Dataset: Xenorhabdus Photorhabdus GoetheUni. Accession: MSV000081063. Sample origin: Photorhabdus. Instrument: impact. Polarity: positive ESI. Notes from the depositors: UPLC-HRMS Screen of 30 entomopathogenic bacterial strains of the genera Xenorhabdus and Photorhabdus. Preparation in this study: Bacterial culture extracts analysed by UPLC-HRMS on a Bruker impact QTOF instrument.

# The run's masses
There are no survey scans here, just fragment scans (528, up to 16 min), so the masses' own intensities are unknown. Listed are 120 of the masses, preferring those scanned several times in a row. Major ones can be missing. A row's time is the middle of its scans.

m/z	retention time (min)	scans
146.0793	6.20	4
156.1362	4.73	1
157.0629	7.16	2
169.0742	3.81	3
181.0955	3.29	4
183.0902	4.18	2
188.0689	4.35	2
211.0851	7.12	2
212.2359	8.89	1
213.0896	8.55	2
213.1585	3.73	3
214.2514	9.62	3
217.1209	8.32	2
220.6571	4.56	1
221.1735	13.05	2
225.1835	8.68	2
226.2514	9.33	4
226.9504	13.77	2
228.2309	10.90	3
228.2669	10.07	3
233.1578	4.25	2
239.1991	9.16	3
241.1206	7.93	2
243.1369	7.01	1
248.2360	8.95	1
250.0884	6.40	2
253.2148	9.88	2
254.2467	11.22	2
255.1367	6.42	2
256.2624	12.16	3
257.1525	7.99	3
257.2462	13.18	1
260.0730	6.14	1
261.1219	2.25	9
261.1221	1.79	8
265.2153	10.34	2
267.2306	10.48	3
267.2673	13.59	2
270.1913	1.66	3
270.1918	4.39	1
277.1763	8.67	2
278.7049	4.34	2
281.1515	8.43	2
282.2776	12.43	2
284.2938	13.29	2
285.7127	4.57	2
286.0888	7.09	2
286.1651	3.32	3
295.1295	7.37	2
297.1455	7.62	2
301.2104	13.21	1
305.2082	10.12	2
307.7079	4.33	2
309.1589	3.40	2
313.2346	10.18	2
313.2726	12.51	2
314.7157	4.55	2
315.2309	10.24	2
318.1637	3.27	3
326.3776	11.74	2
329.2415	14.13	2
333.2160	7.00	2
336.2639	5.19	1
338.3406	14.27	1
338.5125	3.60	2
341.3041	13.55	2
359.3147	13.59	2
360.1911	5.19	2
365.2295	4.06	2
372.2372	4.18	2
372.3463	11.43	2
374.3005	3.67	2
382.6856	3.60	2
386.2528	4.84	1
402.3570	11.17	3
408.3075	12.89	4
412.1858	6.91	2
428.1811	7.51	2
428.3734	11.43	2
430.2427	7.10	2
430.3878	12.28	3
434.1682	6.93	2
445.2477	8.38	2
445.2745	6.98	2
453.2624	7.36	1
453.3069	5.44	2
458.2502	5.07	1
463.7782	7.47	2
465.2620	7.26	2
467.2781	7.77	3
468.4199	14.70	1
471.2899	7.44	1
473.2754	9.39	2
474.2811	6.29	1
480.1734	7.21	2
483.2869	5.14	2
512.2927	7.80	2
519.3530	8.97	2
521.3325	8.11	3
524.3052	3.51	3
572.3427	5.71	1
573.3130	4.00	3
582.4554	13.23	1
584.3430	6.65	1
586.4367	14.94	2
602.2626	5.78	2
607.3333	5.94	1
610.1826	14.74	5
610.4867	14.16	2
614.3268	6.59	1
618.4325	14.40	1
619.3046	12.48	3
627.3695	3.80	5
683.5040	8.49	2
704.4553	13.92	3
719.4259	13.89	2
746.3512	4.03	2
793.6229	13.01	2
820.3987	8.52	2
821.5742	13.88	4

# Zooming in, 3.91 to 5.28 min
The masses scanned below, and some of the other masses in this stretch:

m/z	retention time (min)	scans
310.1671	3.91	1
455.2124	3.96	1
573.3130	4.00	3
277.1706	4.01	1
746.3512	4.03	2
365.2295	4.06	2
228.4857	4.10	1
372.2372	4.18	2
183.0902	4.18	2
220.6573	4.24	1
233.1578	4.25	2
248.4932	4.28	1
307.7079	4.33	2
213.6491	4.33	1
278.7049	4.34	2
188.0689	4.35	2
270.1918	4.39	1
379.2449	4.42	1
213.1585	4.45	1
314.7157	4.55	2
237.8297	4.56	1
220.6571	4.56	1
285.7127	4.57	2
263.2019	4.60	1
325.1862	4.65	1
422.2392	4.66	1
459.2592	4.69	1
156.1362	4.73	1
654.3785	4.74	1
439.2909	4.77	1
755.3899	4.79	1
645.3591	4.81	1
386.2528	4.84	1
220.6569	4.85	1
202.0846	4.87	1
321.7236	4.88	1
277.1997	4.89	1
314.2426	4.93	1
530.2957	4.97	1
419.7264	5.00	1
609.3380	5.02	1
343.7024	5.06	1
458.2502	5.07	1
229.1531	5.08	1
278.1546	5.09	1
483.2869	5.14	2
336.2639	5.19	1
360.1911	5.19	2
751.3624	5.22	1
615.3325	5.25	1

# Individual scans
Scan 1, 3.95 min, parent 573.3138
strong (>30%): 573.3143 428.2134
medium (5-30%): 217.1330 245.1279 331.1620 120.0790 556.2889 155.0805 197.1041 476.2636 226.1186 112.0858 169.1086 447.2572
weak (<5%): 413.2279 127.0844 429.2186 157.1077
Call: Likely formula C27H40N8O6 ([M+H]+, ion C27H41N8O6+).
Assigned peaks: 573.3143 = precursor | 556.2889 = C27H38N7O6+ | 217.1330 = C13H17N2O+ | 197.1041 = C13H13N2+ | 157.1077 = C6H13N4O+ | 155.0805 = C7H11N2O2+ | 127.0844 = C6H11N2O+ | 120.0790 = C8H10N+ | 112.0858 = C5H10N3+

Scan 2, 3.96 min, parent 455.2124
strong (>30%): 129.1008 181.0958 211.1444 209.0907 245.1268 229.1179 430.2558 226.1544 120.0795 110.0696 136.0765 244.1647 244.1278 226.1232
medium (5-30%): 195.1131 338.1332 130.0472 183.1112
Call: Likely formula C20H32N4O9 ([M+H-H2O]+, ion C20H31N4O8+). A better scan would help confirm this.
Possible structures for C20H32N4O9 [M+H-H2O]+ (probability): CC(C)C(NC(=O)C(CCC(=O)O)NC(=O)C1CCCN1C(=O)C(N)CCC(=O)O)C(=O)O (in silico), p=0.13 | something else, p=0.87
Assigned peaks: 338.1332 = C15H20N3O6+ | 245.1268 = C14H17N2O2+ | 244.1278 = C10H18N3O4+ | 209.0907 = C10H13N2O3+ | 183.1112 = C9H15N2O2+ | 181.0958 = C9H13N2O2+ | 129.1008 = C6H13N2O+ | 120.0795 = C8H10N+ | 110.0696 = C5H8N3+

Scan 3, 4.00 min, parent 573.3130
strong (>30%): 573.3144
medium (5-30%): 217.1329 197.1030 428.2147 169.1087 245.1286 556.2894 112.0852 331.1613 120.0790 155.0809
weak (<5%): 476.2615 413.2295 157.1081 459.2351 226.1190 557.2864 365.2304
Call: Tentatively NC(N)=NCCCC(N)C(=O)NCC(=O)N1CCCC1C(=O)NC(Cc1ccccc1)C(=O)N1CCCC1C(=O)O or a related isomer (C27H40N8O6, [M+H]+). Likely class: Polypeptides.
Possible structures for C27H40N8O6 [M+H]+ (probability): NC(N)=NCCCC(N)C(=O)NCC(=O)N1CCCC1C(=O)NC(Cc1ccccc1)C(=O)N1CCCC1C(=O)O, p=0.10 | something else, p=0.90
Assigned peaks: 573.3144 = precursor | 476.2615 = C22H34N7O5+ | 217.1329 = C13H17N2O+ | 155.0809 = C7H11N2O2+ | 120.0790 = C8H10N+ | 112.0852 = C5H10N3+

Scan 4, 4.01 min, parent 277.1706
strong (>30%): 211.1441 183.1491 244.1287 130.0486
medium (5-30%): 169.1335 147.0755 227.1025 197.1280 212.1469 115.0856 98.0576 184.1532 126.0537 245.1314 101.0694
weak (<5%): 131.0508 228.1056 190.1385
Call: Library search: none. Formula: undetermined. By mass alone: 169.1335 C9H17N2O+, 115.0856 C5H11N2O+, 101.0694 C4H9N2O+.

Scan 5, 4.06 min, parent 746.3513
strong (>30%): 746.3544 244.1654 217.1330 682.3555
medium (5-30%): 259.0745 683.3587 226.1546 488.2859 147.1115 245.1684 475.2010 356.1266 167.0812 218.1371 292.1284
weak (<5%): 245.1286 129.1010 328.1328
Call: Likely formula C35H51N7O9S ([M+H]+, ion C35H52N7O9S+). Likely class: Polypeptides.
Possible structures for C35H51N7O9S [M+H]+ (probability): CS(=O)CCC(NC(=O)C1CCC(=O)N1)C(=O)N1CCCC1C(=O)NC(Cc1ccccc1)C(=O)N1CCCC1C(=O)NC(CCCCN)C(=O)O (in silico), p=0.20 | something else, p=0.80
Assigned peaks: 746.3544 = precursor | 167.0812 = C8H11N2O2+ | 147.1115 = C6H15N2O2+ | 129.1010 = C6H13N2O+

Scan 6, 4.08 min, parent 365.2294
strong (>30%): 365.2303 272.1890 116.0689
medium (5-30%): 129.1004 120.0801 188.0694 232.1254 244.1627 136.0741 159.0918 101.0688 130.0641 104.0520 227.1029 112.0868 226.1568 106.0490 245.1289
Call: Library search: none. Formula: undetermined. By mass alone: 120.0801 C8H10N+, 116.0689 C5H10NO2+, 101.0688 C4H9N2O+. Often a marker: 120.0801 (phenylalanine immonium); isomers are possible.

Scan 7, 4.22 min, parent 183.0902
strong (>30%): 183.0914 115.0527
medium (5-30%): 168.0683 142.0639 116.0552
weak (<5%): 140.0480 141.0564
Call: C12H10N2, seen as [M+H]+; assigned to Harman, Cc1nccc2c1[nH]c1ccccc12.
Possible structures for C12H10N2 [M+H]+ (probability): Harman, Cc1nccc2c1[nH]c1ccccc12, p=0.93 | something else, p=0.07
Assigned peaks: 183.0914 = precursor | 142.0639 = C10H8N+ | 140.0480 = C10H6N+ | 115.0527 = C9H7+

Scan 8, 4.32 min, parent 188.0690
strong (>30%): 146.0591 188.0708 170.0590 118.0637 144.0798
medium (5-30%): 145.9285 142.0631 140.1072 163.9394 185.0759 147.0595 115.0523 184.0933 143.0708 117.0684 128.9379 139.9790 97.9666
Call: Composition C11H10NO2+; not identified further.
Assigned peaks: 188.0708 = precursor | 170.0590 = C11H8NO+ | 146.0591 = C9H8NO+ | 144.0798 = C10H10N+ | 142.0631 = C10H8N+ | 118.0637 = C8H8N+ | 117.0684 = C9H9+ | 115.0523 = C9H7+

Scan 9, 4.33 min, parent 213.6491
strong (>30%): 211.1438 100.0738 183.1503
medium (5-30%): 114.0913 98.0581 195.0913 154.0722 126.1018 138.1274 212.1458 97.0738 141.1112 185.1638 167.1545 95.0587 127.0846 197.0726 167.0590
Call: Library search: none. Formula: undetermined.

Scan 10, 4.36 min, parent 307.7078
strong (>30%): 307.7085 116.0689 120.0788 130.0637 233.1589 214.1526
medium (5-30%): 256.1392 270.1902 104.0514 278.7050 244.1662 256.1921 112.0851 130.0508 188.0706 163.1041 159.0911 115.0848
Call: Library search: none. Formula: undetermined.

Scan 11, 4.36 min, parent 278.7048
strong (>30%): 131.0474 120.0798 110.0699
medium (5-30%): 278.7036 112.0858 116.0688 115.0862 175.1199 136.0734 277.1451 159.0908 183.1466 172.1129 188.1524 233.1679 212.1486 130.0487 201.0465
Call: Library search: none. Formula: undetermined.

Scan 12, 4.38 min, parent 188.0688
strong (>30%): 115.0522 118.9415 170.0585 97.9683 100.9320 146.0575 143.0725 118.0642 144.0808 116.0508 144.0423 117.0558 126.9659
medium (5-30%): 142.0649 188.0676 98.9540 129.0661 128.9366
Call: Best ion formula, uncertain: C11H10NO2+. Some main peaks are unassigned, so the spectrum may be mixed.

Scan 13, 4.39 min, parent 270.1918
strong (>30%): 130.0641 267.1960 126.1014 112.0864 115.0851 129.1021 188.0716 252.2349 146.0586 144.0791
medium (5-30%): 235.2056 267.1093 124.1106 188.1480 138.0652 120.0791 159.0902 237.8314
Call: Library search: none. Formula: undetermined. By mass alone: 115.0851 C5H11N2O+.

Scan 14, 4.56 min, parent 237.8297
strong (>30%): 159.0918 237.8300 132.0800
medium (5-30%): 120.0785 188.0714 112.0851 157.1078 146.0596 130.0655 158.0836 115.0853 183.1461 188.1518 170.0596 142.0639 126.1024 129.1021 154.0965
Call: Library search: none. Formula: undetermined.

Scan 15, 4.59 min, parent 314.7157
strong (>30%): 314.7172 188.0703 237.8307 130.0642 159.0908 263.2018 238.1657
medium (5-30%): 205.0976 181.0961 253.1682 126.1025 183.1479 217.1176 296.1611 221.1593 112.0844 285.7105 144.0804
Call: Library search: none. Formula: undetermined.

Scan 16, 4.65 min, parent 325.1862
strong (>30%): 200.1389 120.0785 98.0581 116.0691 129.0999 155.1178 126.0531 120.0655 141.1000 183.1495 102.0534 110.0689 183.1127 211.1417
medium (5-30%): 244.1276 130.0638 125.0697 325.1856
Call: Best ion formula, uncertain: C15H25N4O4+. This spectrum alone may not be enough to confirm it.
Assigned peaks: 325.1856 = precursor | 244.1276 = C10H18N3O4+ | 211.1417 = C11H19N2O2+ | 183.1495 = C10H19N2O+ | 183.1127 = C9H15N2O2+ | 155.1178 = C8H15N2O+ | 141.1000 = C7H13N2O+ | 130.0638 = C9H8N+ | 129.0999 = C6H13N2O+ | 126.0531 = C6H8NO2+ | 125.0697 = C6H9N2O+ | 120.0785 = C8H10N+ | 120.0655 = C4H10NO3+ | 116.0691 = C5H10NO2+ | 110.0689 = C5H8N3+ | 102.0534 = C4H8NO2+ | 98.0581 = C5H8NO+

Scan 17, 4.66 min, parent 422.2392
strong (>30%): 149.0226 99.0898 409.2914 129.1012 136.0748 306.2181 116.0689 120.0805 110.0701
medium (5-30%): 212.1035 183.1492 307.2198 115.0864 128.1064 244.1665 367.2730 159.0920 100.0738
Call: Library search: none. Formula: undetermined. By mass alone: 116.0689 C5H10NO2+, 115.0864 C5H11N2O+, 99.0898 C5H11N2+.

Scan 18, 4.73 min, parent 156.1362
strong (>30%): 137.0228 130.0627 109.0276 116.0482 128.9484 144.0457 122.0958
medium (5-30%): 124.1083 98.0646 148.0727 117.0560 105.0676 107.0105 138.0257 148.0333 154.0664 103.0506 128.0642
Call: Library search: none. Formula: undetermined. Precursor loses CH4O to 124.1083.

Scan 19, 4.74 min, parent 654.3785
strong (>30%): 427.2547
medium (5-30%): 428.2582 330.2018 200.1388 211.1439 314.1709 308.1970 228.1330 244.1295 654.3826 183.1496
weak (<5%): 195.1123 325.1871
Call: Tentatively CCC(C)C(NC(=O)C(N)CC(N)=O)C(=O)N1CCCC1C(=O)N1CCCC1C(=O)NC(CC(C)C)C(=O)NC(C(=O)O)C(C)O or a related isomer (C30H51N7O9, [M+H]+).
Possible structures for C30H51N7O9 [M+H]+ (probability): CCC(C)C(NC(=O)C(N)CC(N)=O)C(=O)N1CCCC1C(=O)N1CCCC1C(=O)NC(CC(C)C)C(=O)NC(C(=O)O)C(C)O, p=0.37 | CC(C)CC(NC(=O)C1CCCN1C(=O)C1CCCN1C(=O)C(CC(C)C)NC(=O)C(N)CC(N)=O)C(=O)NC(C(=O)O)C(C)O, p=0.06 | something else, p=0.57
Assigned peaks: 654.3826 = precursor | 228.1330 = C10H18N3O3+ | 195.1123 = C10H15N2O2+

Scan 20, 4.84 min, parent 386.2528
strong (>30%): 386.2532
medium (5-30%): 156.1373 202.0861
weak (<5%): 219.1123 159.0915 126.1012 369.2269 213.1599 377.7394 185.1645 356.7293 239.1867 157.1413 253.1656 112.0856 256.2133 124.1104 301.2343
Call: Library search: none. Formula: undetermined. Precursor loses NH3 to 369.2269.

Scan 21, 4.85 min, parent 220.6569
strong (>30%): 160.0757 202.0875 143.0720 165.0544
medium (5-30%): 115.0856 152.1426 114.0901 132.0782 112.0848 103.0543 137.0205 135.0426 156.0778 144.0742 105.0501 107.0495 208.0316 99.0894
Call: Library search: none. Formula: undetermined.

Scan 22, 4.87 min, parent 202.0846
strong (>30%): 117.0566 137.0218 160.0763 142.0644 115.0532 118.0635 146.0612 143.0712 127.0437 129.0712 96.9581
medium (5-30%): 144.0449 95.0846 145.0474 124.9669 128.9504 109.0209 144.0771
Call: Best ion formula, uncertain: C12H12NO2+. This spectrum alone may not be enough to confirm it. Some main peaks are unassigned, so the spectrum may be mixed.

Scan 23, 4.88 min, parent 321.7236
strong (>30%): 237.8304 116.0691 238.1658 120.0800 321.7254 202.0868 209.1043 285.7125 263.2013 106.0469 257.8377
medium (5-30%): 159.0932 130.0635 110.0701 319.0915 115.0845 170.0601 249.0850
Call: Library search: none. Formula: undetermined. By mass alone: 116.0691 C5H10NO2+, 115.0845 C5H11N2O+.

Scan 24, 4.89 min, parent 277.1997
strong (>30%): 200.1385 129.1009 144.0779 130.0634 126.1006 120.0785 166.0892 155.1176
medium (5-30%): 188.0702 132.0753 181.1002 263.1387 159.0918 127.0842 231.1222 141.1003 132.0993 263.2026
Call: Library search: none. Formula: undetermined.

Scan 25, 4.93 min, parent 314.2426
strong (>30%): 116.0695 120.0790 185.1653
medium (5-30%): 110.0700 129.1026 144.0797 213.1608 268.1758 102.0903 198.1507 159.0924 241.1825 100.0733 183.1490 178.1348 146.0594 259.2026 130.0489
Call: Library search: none. Formula: undetermined. By mass alone: 129.1026 C6H13N2O+, 116.0695 C5H10NO2+.

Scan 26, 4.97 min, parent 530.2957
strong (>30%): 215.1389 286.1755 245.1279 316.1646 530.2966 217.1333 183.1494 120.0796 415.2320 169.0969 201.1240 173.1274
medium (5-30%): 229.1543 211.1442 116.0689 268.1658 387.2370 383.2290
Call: Likely formula C27H39N5O6 ([M+H]+, ion C27H40N5O6+). A better scan would help confirm this.
Possible structures for C27H39N5O6 [M+H]+ (probability): CC(NC(=O)C(N)C(C)C)C(=O)N1CCCC1C(=O)NC(Cc1ccccc1)C(=O)N1CCCC1C(=O)O, p=0.32 | CC(NC(=O)C1CCCN1C(=O)C(N)Cc1ccccc1)C(=O)NC(C(=O)N1CCCC1C(=O)O)C(C)C (in silico), p=0.03 | something else, p=0.65
Assigned peaks: 530.2966 = precursor | 415.2320 = C22H31N4O4+ | 316.1646 = C17H22N3O3+ | 217.1333 = C13H17N2O+ | 183.1494 = C10H19N2O+ | 173.1274 = C8H17N2O2+ | 169.0969 = C8H13N2O2+ | 120.0796 = C8H10N+ | 116.0689 = C5H10NO2+

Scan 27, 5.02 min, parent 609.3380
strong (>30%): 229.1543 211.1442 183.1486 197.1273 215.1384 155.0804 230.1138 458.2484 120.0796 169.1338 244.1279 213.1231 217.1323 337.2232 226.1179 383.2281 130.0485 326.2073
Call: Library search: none. Formula: undetermined. By mass alone: 169.1338 C9H17N2O+.

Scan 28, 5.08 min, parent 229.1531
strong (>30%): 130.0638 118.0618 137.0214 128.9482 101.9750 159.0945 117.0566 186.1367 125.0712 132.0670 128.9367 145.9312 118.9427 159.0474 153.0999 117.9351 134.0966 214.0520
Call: Best ion formula, uncertain: C11H21N2O3+. Possibly formed in the source. Some main peaks are unassigned, so the spectrum may be mixed.

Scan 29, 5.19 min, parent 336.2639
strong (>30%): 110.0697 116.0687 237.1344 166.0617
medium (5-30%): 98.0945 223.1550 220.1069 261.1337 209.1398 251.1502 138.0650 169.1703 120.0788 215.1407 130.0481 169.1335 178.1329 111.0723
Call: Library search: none. Formula: undetermined. By mass alone: 169.1335 C9H17N2O+, 116.0687 C5H10NO2+, 98.0945 C6H12N+.

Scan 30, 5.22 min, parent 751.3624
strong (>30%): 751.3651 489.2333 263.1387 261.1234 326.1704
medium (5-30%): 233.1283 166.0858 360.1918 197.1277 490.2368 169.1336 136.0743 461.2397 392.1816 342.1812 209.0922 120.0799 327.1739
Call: Likely CC(C)C(NC(=O)C1CCCN1C(=O)C(N)Cc1ccc(O)cc1)C(=O)NC(CCC(=O)O)C(=O)N1CCCC1C(=O)NC(Cc1ccccc1)C(=O)O or a close isomer (C38H50N6O10, [M+H]+). Likely class: Carboxylic acids and derivatives.
Assigned peaks: 751.3651 = precursor | 197.1277 = C10H17N2O2+ | 169.1336 = C9H17N2O+ | 166.0858 = C9H12NO2+ | 136.0743 = C8H10NO+ | 120.0799 = C8H10N+

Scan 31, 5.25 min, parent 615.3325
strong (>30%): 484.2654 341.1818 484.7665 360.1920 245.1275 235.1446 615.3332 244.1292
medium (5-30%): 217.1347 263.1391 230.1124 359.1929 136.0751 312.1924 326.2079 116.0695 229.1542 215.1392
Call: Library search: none. Formula: undetermined. By mass alone: 116.0695 C5H10NO2+.

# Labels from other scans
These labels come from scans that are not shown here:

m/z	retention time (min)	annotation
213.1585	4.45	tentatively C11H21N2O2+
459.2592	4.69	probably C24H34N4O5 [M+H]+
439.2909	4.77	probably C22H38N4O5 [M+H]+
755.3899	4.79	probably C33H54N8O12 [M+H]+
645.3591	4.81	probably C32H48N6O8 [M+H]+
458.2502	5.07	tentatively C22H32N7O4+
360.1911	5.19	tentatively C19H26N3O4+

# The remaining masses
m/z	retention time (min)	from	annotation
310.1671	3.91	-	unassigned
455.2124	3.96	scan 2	probably C20H32N4O9 [M+H-H2O]+
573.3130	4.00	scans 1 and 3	tentatively NC(N)=NCCCC(N)C(=O)NCC(=O)N1CCCC1C(=O)NC(Cc1ccccc1)C(=O)N1CCCC1C(=O)O or an isomer, C27H40N8O6 [M+H]+
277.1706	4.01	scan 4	unassigned
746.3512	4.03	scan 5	probably C35H51N7O9S [M+H]+
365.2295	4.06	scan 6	unassigned
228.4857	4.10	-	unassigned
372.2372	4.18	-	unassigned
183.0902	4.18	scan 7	Harman, C12H10N2 [M+H]+
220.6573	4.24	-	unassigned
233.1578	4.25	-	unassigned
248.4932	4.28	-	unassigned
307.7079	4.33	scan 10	unassigned
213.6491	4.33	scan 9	unassigned
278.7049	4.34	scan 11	unassigned
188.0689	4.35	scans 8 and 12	C11H10NO2+
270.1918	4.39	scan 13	unassigned
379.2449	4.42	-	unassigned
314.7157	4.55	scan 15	unassigned
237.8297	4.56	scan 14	unassigned
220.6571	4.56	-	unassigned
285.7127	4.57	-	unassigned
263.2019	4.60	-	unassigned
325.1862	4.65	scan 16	tentatively C15H25N4O4+
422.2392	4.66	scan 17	unassigned
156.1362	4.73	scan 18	unassigned
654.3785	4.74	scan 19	tentatively CCC(C)C(NC(=O)C(N)CC(N)=O)C(=O)N1CCCC1C(=O)N1CCCC1C(=O)NC(CC(C)C)C(=O)NC(C(=O)O)C(C)O or an isomer, C30H51N7O9 [M+H]+
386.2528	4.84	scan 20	unassigned
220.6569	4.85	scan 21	unassigned
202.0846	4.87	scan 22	tentatively C12H12NO2+ (the spectrum may be mixed)
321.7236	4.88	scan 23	unassigned
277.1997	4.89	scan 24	unassigned
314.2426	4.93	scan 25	unassigned
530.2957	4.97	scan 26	probably C27H39N5O6 [M+H]+
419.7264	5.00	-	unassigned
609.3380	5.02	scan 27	unassigned
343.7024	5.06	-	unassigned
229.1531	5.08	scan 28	tentatively C11H21N2O3+ (the spectrum may be mixed)
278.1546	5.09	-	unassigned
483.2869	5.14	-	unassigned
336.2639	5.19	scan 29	unassigned
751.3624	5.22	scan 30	likely CC(C)C(NC(=O)C1CCCN1C(=O)C(N)Cc1ccc(O)cc1)C(=O)NC(CCC(=O)O)C(=O)N1CCCC1C(=O)NC(Cc1ccccc1)C(=O)O or an isomer, C38H50N6O10 [M+H]+
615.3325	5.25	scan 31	unassigned